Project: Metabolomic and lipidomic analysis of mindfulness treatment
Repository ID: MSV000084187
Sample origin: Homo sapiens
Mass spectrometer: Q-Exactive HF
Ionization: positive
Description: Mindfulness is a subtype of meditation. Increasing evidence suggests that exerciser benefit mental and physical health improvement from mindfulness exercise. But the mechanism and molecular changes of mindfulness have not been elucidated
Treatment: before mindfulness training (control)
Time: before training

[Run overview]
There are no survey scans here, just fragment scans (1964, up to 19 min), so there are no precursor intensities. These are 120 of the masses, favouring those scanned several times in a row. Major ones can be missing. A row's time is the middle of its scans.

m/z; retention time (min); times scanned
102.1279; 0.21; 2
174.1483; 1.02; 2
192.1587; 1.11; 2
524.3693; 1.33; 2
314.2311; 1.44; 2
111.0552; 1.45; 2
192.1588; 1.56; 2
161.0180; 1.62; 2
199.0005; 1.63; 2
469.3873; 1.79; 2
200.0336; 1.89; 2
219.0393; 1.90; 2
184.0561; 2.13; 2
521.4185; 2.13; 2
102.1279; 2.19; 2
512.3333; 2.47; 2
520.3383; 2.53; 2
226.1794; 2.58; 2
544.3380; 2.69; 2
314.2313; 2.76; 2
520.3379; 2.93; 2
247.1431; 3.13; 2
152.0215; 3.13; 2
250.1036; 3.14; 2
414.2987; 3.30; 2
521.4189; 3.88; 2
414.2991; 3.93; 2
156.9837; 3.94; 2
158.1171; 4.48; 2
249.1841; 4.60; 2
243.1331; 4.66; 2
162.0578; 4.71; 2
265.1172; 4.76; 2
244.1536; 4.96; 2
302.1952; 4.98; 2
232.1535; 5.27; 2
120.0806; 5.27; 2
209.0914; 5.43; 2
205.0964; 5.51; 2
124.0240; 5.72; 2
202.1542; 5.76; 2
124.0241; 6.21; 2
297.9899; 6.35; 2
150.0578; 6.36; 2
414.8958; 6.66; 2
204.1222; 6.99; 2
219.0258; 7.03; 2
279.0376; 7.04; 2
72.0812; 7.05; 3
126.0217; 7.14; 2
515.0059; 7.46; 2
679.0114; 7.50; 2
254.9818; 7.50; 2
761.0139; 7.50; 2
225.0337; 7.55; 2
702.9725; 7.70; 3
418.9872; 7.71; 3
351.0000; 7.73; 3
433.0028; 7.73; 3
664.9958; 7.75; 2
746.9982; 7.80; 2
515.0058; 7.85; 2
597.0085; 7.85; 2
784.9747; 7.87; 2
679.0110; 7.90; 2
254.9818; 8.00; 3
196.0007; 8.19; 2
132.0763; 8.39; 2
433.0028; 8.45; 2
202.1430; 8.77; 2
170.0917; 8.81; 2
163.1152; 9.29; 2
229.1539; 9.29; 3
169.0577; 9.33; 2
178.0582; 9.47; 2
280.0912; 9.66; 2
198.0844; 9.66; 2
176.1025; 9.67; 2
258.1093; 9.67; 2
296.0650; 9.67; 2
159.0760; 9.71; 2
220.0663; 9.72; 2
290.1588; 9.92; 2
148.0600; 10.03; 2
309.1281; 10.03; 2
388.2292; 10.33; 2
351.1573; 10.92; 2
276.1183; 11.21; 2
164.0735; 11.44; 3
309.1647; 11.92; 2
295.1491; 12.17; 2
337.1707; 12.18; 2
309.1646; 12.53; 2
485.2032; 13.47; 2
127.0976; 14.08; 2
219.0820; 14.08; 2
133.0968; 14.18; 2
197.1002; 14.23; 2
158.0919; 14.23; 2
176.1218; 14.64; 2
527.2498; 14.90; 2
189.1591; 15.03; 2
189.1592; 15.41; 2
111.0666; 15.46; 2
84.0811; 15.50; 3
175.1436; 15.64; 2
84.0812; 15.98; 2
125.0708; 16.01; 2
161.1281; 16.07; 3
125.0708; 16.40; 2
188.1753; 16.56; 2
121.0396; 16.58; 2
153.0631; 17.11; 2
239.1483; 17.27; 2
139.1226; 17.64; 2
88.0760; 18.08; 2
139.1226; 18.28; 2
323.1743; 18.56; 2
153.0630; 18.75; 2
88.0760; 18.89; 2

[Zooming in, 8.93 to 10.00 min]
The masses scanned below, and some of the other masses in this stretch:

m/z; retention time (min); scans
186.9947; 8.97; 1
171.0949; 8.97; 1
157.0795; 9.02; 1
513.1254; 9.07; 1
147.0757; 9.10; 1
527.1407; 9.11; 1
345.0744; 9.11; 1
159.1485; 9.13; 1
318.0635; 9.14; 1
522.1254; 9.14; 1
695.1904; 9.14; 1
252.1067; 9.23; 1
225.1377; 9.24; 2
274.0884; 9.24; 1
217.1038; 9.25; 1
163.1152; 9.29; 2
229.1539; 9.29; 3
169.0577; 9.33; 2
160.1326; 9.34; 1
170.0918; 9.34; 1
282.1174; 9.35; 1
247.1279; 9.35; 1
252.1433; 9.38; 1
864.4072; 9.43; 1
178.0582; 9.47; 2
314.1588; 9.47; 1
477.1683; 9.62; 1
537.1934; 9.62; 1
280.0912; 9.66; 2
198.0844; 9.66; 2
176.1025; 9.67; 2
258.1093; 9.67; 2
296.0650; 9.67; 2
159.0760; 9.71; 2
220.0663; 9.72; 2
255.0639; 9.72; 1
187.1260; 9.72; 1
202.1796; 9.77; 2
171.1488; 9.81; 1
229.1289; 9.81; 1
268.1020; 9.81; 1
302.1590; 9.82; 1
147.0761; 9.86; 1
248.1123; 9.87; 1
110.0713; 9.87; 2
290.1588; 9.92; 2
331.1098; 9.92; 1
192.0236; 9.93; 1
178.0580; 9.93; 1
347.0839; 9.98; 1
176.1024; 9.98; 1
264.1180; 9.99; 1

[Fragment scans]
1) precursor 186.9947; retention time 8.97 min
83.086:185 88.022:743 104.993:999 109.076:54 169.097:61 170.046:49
No confident formula. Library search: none.

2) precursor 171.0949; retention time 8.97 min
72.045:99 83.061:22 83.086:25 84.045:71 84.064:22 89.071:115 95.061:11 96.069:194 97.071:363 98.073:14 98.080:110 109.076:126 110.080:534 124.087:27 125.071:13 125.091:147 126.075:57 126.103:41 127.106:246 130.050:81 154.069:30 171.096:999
Composition C7H12N3O2+; not identified further. What was isolated is the M+1 isotope of that ion.

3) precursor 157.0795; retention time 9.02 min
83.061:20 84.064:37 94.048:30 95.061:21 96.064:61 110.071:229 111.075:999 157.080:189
Mass differences fit CH2O2 to 111.075. No confident formula. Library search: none.

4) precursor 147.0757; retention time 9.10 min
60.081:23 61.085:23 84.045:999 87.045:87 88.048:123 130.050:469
Likely Glutamine, NC(=O)CCC(N)C(=O)O (C5H10N2O3, [M+H]+). Likely class: Carboxylic acids and derivatives.
Structure candidates for C5H10N2O3 [M+H]+, most likely first:
  Glutamine, NC(=O)CCC(N)C(=O)O, p=0.90
  none of these, p=0.10
Peak formulas, by exact mass:
  130.050: C5H8NO3+ loss of NH3
  87.045: C4H7O2+ loss of CH4N2O
  84.045: C4H6NO+ loss of CH5NO2

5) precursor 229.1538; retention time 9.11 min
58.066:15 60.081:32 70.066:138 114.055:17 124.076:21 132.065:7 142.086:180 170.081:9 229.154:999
Tentatively Tmap, CC(C(=O)N1CCCC1C(=O)[O-])[N+](C)(C)C or a related isomer (C11H21N2O3, [M]+). Likely class: Carboxylic acids and derivatives.
Structure candidates for C11H20N2O3 [M]+, most likely first:
  Tmap, CC(C(=O)N1CCCC1C(=O)[O-])[N+](C)(C)C, p=0.44
  none of these, p=0.56
Peak formulas, by exact mass:
  229.154: precursor
  170.081: C8H12NO3+ loss of C3H9N
  142.086: C7H12NO2+ loss of C4H9NO
  132.065: C5H10NO3+ loss of C6H11N
  124.076: C7H10NO+
  114.055: C5H8NO2+
  70.066: C4H8N+
  60.081: C3H10N+
  58.066: C3H8N+

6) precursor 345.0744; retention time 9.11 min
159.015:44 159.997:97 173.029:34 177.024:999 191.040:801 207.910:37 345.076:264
Tentative formulas, best first: C13H17N2O7S+ 0.36. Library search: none.

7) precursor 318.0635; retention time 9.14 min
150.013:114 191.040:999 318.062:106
Tentative formulas, best first: C12H16NO7S+ 0.81. Top candidate: [M+H]+ of C12H15NO7S. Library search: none.

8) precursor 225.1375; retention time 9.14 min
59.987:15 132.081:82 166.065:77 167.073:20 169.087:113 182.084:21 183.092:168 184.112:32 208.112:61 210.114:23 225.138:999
Ion C15H17N2+, likely [M+H]+ of C15H16N2; structure open.
Peak formulas, by exact mass:
  225.138: precursor
  208.112: C15H14N+ loss of NH3
  184.112: C13H14N+ loss of C2H3N
  183.092: C12H11N2+ loss of C3H6
  182.084: C12H10N2+•
  167.073: C12H9N+•
  166.065: C12H8N+ loss of C3H9N
  132.081: C9H10N+ loss of C6H7N

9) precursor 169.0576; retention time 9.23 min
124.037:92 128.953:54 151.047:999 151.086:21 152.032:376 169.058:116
Likely Glutamine, NC(=O)CCC(N)C(=O)O (C5H10N2O3, [M+Na]+). Likely class: Carboxylic acids and derivatives.
Structure candidates for C5H10N2O3 [M+Na]+, most likely first:
  Glutamine, NC(=O)CCC(N)C(=O)O, p=0.80
  none of these, p=0.20
Peak formulas, by exact mass:
  169.058: precursor
  152.032: C5H7NNaO3+ loss of NH3
  151.047: C5H8N2NaO2+ loss of H2O
  124.037: C4H7NNaO2+ loss of CH3NO

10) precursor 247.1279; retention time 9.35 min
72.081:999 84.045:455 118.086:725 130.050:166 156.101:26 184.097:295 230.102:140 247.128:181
Likely gamma-glutamylvaline, CC(C)C(NC(=O)CCC(N)C(=O)O)C(=O)O (C10H18N2O5, [M+H]+). Likely class: Carboxylic acids and derivatives.
Structure candidates for C10H18N2O5 [M+H]+, most likely first:
  gamma-glutamylvaline, CC(C)C(NC(=O)CCC(N)C(=O)O)C(=O)O, p=0.71
  2-amino-5-[[(1S)-1-carboxybutyl]amino]-5-oxopentanoic acid, CCCC(NC(=O)CCC(N)C(=O)O)C(=O)O, p=0.04
  none of these, p=0.25
Peak formulas, by exact mass:
  247.128: precursor
  230.102: C10H16NO5+ loss of NH3
  184.097: C9H14NO3+ loss of CH5NO2
  130.050: C5H8NO3+ (*C(=O)CCC(N)C(=O)O)
  118.086: C5H12NO2+ (*NC(C(=O)O)C(C)C)
  84.045: C4H6NO+
  72.081: C4H10N+ valine immonium

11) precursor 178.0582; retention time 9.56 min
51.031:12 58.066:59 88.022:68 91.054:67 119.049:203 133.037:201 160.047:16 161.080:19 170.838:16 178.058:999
Composition C6H9N3NaO2+; not identified further.

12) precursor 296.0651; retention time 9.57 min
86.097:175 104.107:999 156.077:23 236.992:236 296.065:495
Likely Glycero-3-phosphocholine, C[N+](C)(C)CCOP(=O)([O-])OCC(O)CO (C8H20NO6P, [M+K]+). Likely class: Glycerophospholipids.
Structure candidates for C8H20NO6P [M+K]+, most likely first:
  Glycero-3-phosphocholine, C[N+](C)(C)CCOP(=O)([O-])OCC(O)CO, p=0.87
  none of these, p=0.13
Peak formulas, by exact mass:
  296.065: precursor
  236.992: C5H11KO6P+ (*CCOP(=O)([O-])OCC(O)CO)
  104.107: C5H14NO+ choline
  86.097: C5H12N+

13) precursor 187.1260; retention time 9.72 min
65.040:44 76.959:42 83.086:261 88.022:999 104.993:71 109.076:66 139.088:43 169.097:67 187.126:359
Tentatively 3-cyclohexyl-1,1-dimethylthiourea, CN(C)C(=S)NC1CCCCC1 or a related isomer (C9H18N2S, [M+H]+).
Structure candidates for C9H18N2S [M+H]+, most likely first:
  3-cyclohexyl-1,1-dimethylthiourea, CN(C)C(=S)NC1CCCCC1, p=0.43
  none of these, p=0.57
Peak formulas, by exact mass:
  187.126: precursor
  109.076: C6H9N2+
  88.022: C3H6NS+ loss of C6H13N
  83.086: C6H11+

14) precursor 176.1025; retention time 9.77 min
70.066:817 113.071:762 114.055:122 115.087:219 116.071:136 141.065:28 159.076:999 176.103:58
[M+H]+ of Citrulline (C6H13N3O3); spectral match. C(N)(CCCNC(N)=O)C(=O)O.
Peak formulas, by exact mass:
  176.103: precursor
  159.076: C6H11N2O3+ loss of NH3
  141.065: C6H9N2O2+ loss of H2O + NH3
  116.071: C5H10NO2+ (*CCCC(N)C(=O)O)
  115.087: C5H11N2O+ loss of CH3NO2
  114.055: C5H8NO2+ loss of CH6N2O
  113.071: C5H9N2O+ loss of CH5NO2
  70.066: C4H8N+

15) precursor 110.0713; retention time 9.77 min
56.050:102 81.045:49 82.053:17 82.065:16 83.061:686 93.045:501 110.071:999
Ion C5H8N3+, likely [M+H]+ of C5H7N3; structure open.
Structure candidates for C5H7N3 [M+H]+, most likely first:
  2-(1H-imidazol-5-yl)ethenamine, NC=Cc1cnc[nH]1, p=0.07
  3,4-diaminopyridine, N=c1cc[nH]cc1N, p=0.04
  none of these, p=0.89
Peak formulas, by exact mass:
  110.071: precursor
  93.045: C5H5N2+ loss of NH3
  83.061: C4H7N2+ loss of HCN
  81.045: C4H5N2+ loss of CH3N
  56.050: C3H6N+ loss of C2H2N2

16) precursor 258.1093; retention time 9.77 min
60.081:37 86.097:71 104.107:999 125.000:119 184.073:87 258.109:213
This mass peaks at the same time as that of scan 12, and the two masses fit one molecule, C8H20NO6P, as [M+K]+ there and [M+H]+ here. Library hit: Glycero-3-phosphocholine; C8H20NO6P; [M+H]+; C(O)C(O)COP(=O)([O-])OCC[N+](C)(C)C. Regioisomers cannot be ruled out by MS2.
Peak formulas, by exact mass:
  258.109: precursor
  184.073: C5H15NO4P+ loss of C3H6O2
  125.000: C2H6O4P+
  104.107: C5H14NO+
  86.097: C5H12N+
  60.081: C3H10N+

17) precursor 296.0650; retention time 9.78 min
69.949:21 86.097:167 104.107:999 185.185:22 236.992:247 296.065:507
C8H20NO6P, seen as [M+K]+; assigned to Glycero-3-phosphocholine, C[N+](C)(C)CCOP(=O)([O-])OCC(O)CO. Likely class: Glycerophospholipids.
Structure candidates for C8H20NO6P [M+K]+, most likely first:
  Glycero-3-phosphocholine, C[N+](C)(C)CCOP(=O)([O-])OCC(O)CO, p=0.95
  none of these, p=0.05
Peak formulas, by exact mass:
  296.065: precursor
  236.992: C5H11KO6P+ (*CCOP(=O)([O-])OCC(O)CO)
  104.107: C5H14NO+ choline
  86.097: C5H12N+

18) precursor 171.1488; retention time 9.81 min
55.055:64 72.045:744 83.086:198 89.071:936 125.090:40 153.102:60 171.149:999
Ion C9H19N2O+, likely [M+H]+ of C9H18N2O; structure open.
Structure candidates for C9H18N2O [M+H]+, most likely first:
  3-Cyclohexyl-1,1-dimethylurea, CN(C)C(=O)NC1CCCCC1, p=0.28
  none of these, p=0.72
Peak formulas, by exact mass:
  171.149: precursor
  89.071: C3H9N2O+ loss of C6H10
  83.086: C6H11+ loss of C3H8N2O
  72.045: C3H6NO+ loss of C6H13N
  55.055: C4H7+

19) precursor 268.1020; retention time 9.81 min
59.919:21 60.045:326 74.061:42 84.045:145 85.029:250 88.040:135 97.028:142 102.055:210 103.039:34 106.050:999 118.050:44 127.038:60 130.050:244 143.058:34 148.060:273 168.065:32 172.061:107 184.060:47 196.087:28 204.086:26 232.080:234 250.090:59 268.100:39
[M+H]+ of C9H17NO8; best candidate, uncertain: O=C(O)C(CO)NC1OC(CO)C(O)C(O)C1O.
Structure candidates for C9H17NO8 [M+H]+, most likely first:
  O=C(O)C(CO)NC1OC(CO)C(O)C(O)C1O, p=0.61
  O-(alpha-mannosyl)-serine, NC(COC1OC(CO)C(O)C(O)C1O)C(=O)O, p=0.06
  N-(1-Deoxy-1-fructosyl)serine, O=C(O)C(CO)NCC1(O)OC(CO)C(O)C1O, p=0.03
  none of these, p=0.30
Peak formulas, by exact mass:
  268.100: precursor
  184.060: C8H10NO4+
  172.061: C7H10NO4+
  148.060: C5H10NO4+
  130.050: C5H8NO3+
  127.038: C6H7O3+
  118.050: C4H8NO3+
  106.050: C3H8NO3+
  102.055: C4H8NO2+
  97.028: C5H5O2+
  88.040: C3H6NO2+
  85.029: C4H5O2+
  84.045: C4H6NO+
  74.061: C3H8NO+
  60.045: C2H6NO+

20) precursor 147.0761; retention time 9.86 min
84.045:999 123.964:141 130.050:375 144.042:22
Ion C5H11N2O3+, likely [M+H]+ of C5H10N2O3; structure open.
Structure candidates for C5H10N2O3 [M+H]+, most likely first:
  Glutamine, NC(=O)CCC(N)C(=O)O, p=0.44
  none of these, p=0.56
Peak formulas, by exact mass:
  130.050: C5H8NO3+ loss of NH3
  84.045: C4H6NO+ loss of CH5NO2

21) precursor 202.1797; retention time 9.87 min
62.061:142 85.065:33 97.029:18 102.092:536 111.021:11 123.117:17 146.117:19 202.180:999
Tentatively 4-Hydroxy-1-(2-hydroxyethyl)-2,2,6,6-tetramethylpiperidine, CC1(C)CC(O)CC(C)(C)N1CCO or a related isomer (C11H23NO2, [M+H]+).
Structure candidates for C11H23NO2 [M+H]+, most likely first:
  4-Hydroxy-1-(2-hydroxyethyl)-2,2,6,6-tetramethylpiperidine, CC1(C)CC(O)CC(C)(C)N1CCO, p=0.39
  1-(2-hydroxyethyl)-2,2,5,6-tetramethylpiperidin-4-ol, CC1C(O)CC(C)(C)N(CCO)C1C, p=0.04
  1-(2-hydroxyethyl)-2,2,5,5-tetramethylpiperidin-4-ol, CC1(C)CN(CCO)C(C)(C)CC1O, p=0.04
  none of these, p=0.53
Peak formulas, by exact mass:
  202.180: precursor
  102.092: C5H12NO+
  85.065: C5H9O+
  62.061: C2H8NO+

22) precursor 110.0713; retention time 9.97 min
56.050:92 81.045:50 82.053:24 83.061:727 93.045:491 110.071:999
Ion C5H8N3+, likely [M+H]+ of C5H7N3; structure open.
Structure candidates for C5H7N3 [M+H]+, most likely first:
  2-(1H-imidazol-5-yl)ethenamine, NC=Cc1cnc[nH]1, p=0.07
  3,4-diaminopyridine, N=c1cc[nH]cc1N, p=0.04
  none of these, p=0.89
Peak formulas, by exact mass:
  110.071: precursor
  93.045: C5H5N2+ loss of NH3
  83.061: C4H7N2+ loss of HCN
  81.045: C4H5N2+ loss of CH3N
  56.050: C3H6N+ loss of C2H2N2

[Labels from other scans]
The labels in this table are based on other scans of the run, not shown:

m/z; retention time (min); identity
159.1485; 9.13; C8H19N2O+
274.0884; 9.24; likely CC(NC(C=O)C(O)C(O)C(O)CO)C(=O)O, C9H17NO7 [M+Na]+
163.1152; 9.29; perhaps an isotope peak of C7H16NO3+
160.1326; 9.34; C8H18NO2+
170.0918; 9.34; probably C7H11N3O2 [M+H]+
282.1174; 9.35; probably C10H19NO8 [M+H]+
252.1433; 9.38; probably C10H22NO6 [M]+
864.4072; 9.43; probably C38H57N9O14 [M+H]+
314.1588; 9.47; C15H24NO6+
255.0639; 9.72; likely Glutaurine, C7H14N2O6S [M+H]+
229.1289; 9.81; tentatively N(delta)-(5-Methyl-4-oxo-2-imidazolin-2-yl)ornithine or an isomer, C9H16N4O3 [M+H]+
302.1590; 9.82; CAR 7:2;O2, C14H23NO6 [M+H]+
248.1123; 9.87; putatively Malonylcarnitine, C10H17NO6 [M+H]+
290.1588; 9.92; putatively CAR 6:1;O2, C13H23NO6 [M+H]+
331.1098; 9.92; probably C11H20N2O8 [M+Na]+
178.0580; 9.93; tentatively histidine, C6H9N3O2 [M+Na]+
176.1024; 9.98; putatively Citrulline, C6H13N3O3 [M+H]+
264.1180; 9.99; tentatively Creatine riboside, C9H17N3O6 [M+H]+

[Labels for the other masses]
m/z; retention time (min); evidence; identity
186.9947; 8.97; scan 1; unassigned
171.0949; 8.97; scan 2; perhaps an isotope peak of C7H12N3O2+
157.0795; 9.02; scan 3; unassigned
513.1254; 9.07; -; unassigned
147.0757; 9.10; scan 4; likely Glutamine, C5H10N2O3 [M+H]+
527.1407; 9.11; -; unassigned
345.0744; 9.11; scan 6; unassigned
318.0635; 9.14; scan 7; unassigned
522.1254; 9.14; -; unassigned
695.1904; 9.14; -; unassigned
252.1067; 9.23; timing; probably [M+H]+ of the molecule that gives 274.0884 (likely CC(NC(C=O)C(O)C(O)C(O)CO)C(=O)O)
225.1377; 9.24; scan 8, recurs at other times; probably C15H16N2 [M+H]+ (perhaps background, or a peak's tail)
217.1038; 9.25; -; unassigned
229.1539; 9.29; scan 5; tentatively Tmap or an isomer, C11H21N2O3 [M]+
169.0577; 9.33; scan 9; likely Glutamine, C5H10N2O3 [M+Na]+
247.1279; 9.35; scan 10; likely gamma-glutamylvaline, C10H18N2O5 [M+H]+
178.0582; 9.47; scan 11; probably C6H9N3NaO2+
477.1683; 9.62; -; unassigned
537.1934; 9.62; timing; probably [2M+Na]+ of the molecule that gives 258.1093 (putatively Glycero-3-phosphocholine)
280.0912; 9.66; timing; probably [M+Na]+ of the molecule that gives 258.1093 (putatively Glycero-3-phosphocholine)
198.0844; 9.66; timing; probably [M+Na]+ of the molecule that gives 176.1025 (putatively Citrulline)
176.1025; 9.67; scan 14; putatively Citrulline, C6H13N3O3 [M+H]+
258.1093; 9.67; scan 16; putatively Glycero-3-phosphocholine, C8H20NO6P [M+H]+
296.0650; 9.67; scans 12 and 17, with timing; probably [M+K]+ of the molecule that gives 258.1093 (putatively Glycero-3-phosphocholine)
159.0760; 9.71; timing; probably [M+H-NH3]+ of the molecule that gives 176.1025 (putatively Citrulline)
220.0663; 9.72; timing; probably [M+2Na-H]+ of the molecule that gives 176.1025 (putatively Citrulline)
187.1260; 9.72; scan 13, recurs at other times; tentatively 3-cyclohexyl-1,1-dimethylthiourea or an isomer, C9H18N2S [M+H]+ (perhaps background, or a peak's tail)
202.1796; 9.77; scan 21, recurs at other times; tentatively 4-Hydroxy-1-(2-hydroxyethyl)-2,2,6,6-tetramethylpiperidine or an isomer, C11H23NO2 [M+H]+, usually a lab contaminant (perhaps background, or a peak's tail)
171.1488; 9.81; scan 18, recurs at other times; probably C9H18N2O [M+H]+ (perhaps background, or a peak's tail)
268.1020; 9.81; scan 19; tentatively O=C(O)C(CO)NC1OC(CO)C(O)C(O)C1O, C9H17NO8 [M+H]+
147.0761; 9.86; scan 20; probably C5H10N2O3 [M+H]+
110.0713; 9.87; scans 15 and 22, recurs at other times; probably C5H7N3 [M+H]+ (perhaps background, or a peak's tail)
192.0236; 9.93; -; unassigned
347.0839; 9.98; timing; probably [M+K]+ of the molecule that gives 331.1098 (C11H20N2O8)

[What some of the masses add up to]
- At 9.24 min, 2 masses probably come from one molecule, likely CC(NC(C=O)C(O)C(O)C(O)CO)C(=O)O (C9H17NO7): 274.0884 [M+Na]+ and 252.1067 [M+H]+.
- At 9.67 min, 4 masses probably come from one molecule, putatively Citrulline (C6H13N3O3): 176.1025 [M+H]+, 198.0844 [M+Na]+, 220.0663 [M+2Na-H]+ and 159.0760 [M+H-NH3]+.
- At 9.67 min, 4 masses probably come from one molecule, putatively Glycero-3-phosphocholine (C8H20NO6P): 258.1093 [M+H]+, 280.0912 [M+Na]+, 296.0650 [M+K]+ and 537.1934 [2M+Na]+.
- At 9.92 min, 2 masses probably come from one molecule, C11H20N2O8: 331.1098 [M+Na]+ and 347.0839 [M+K]+.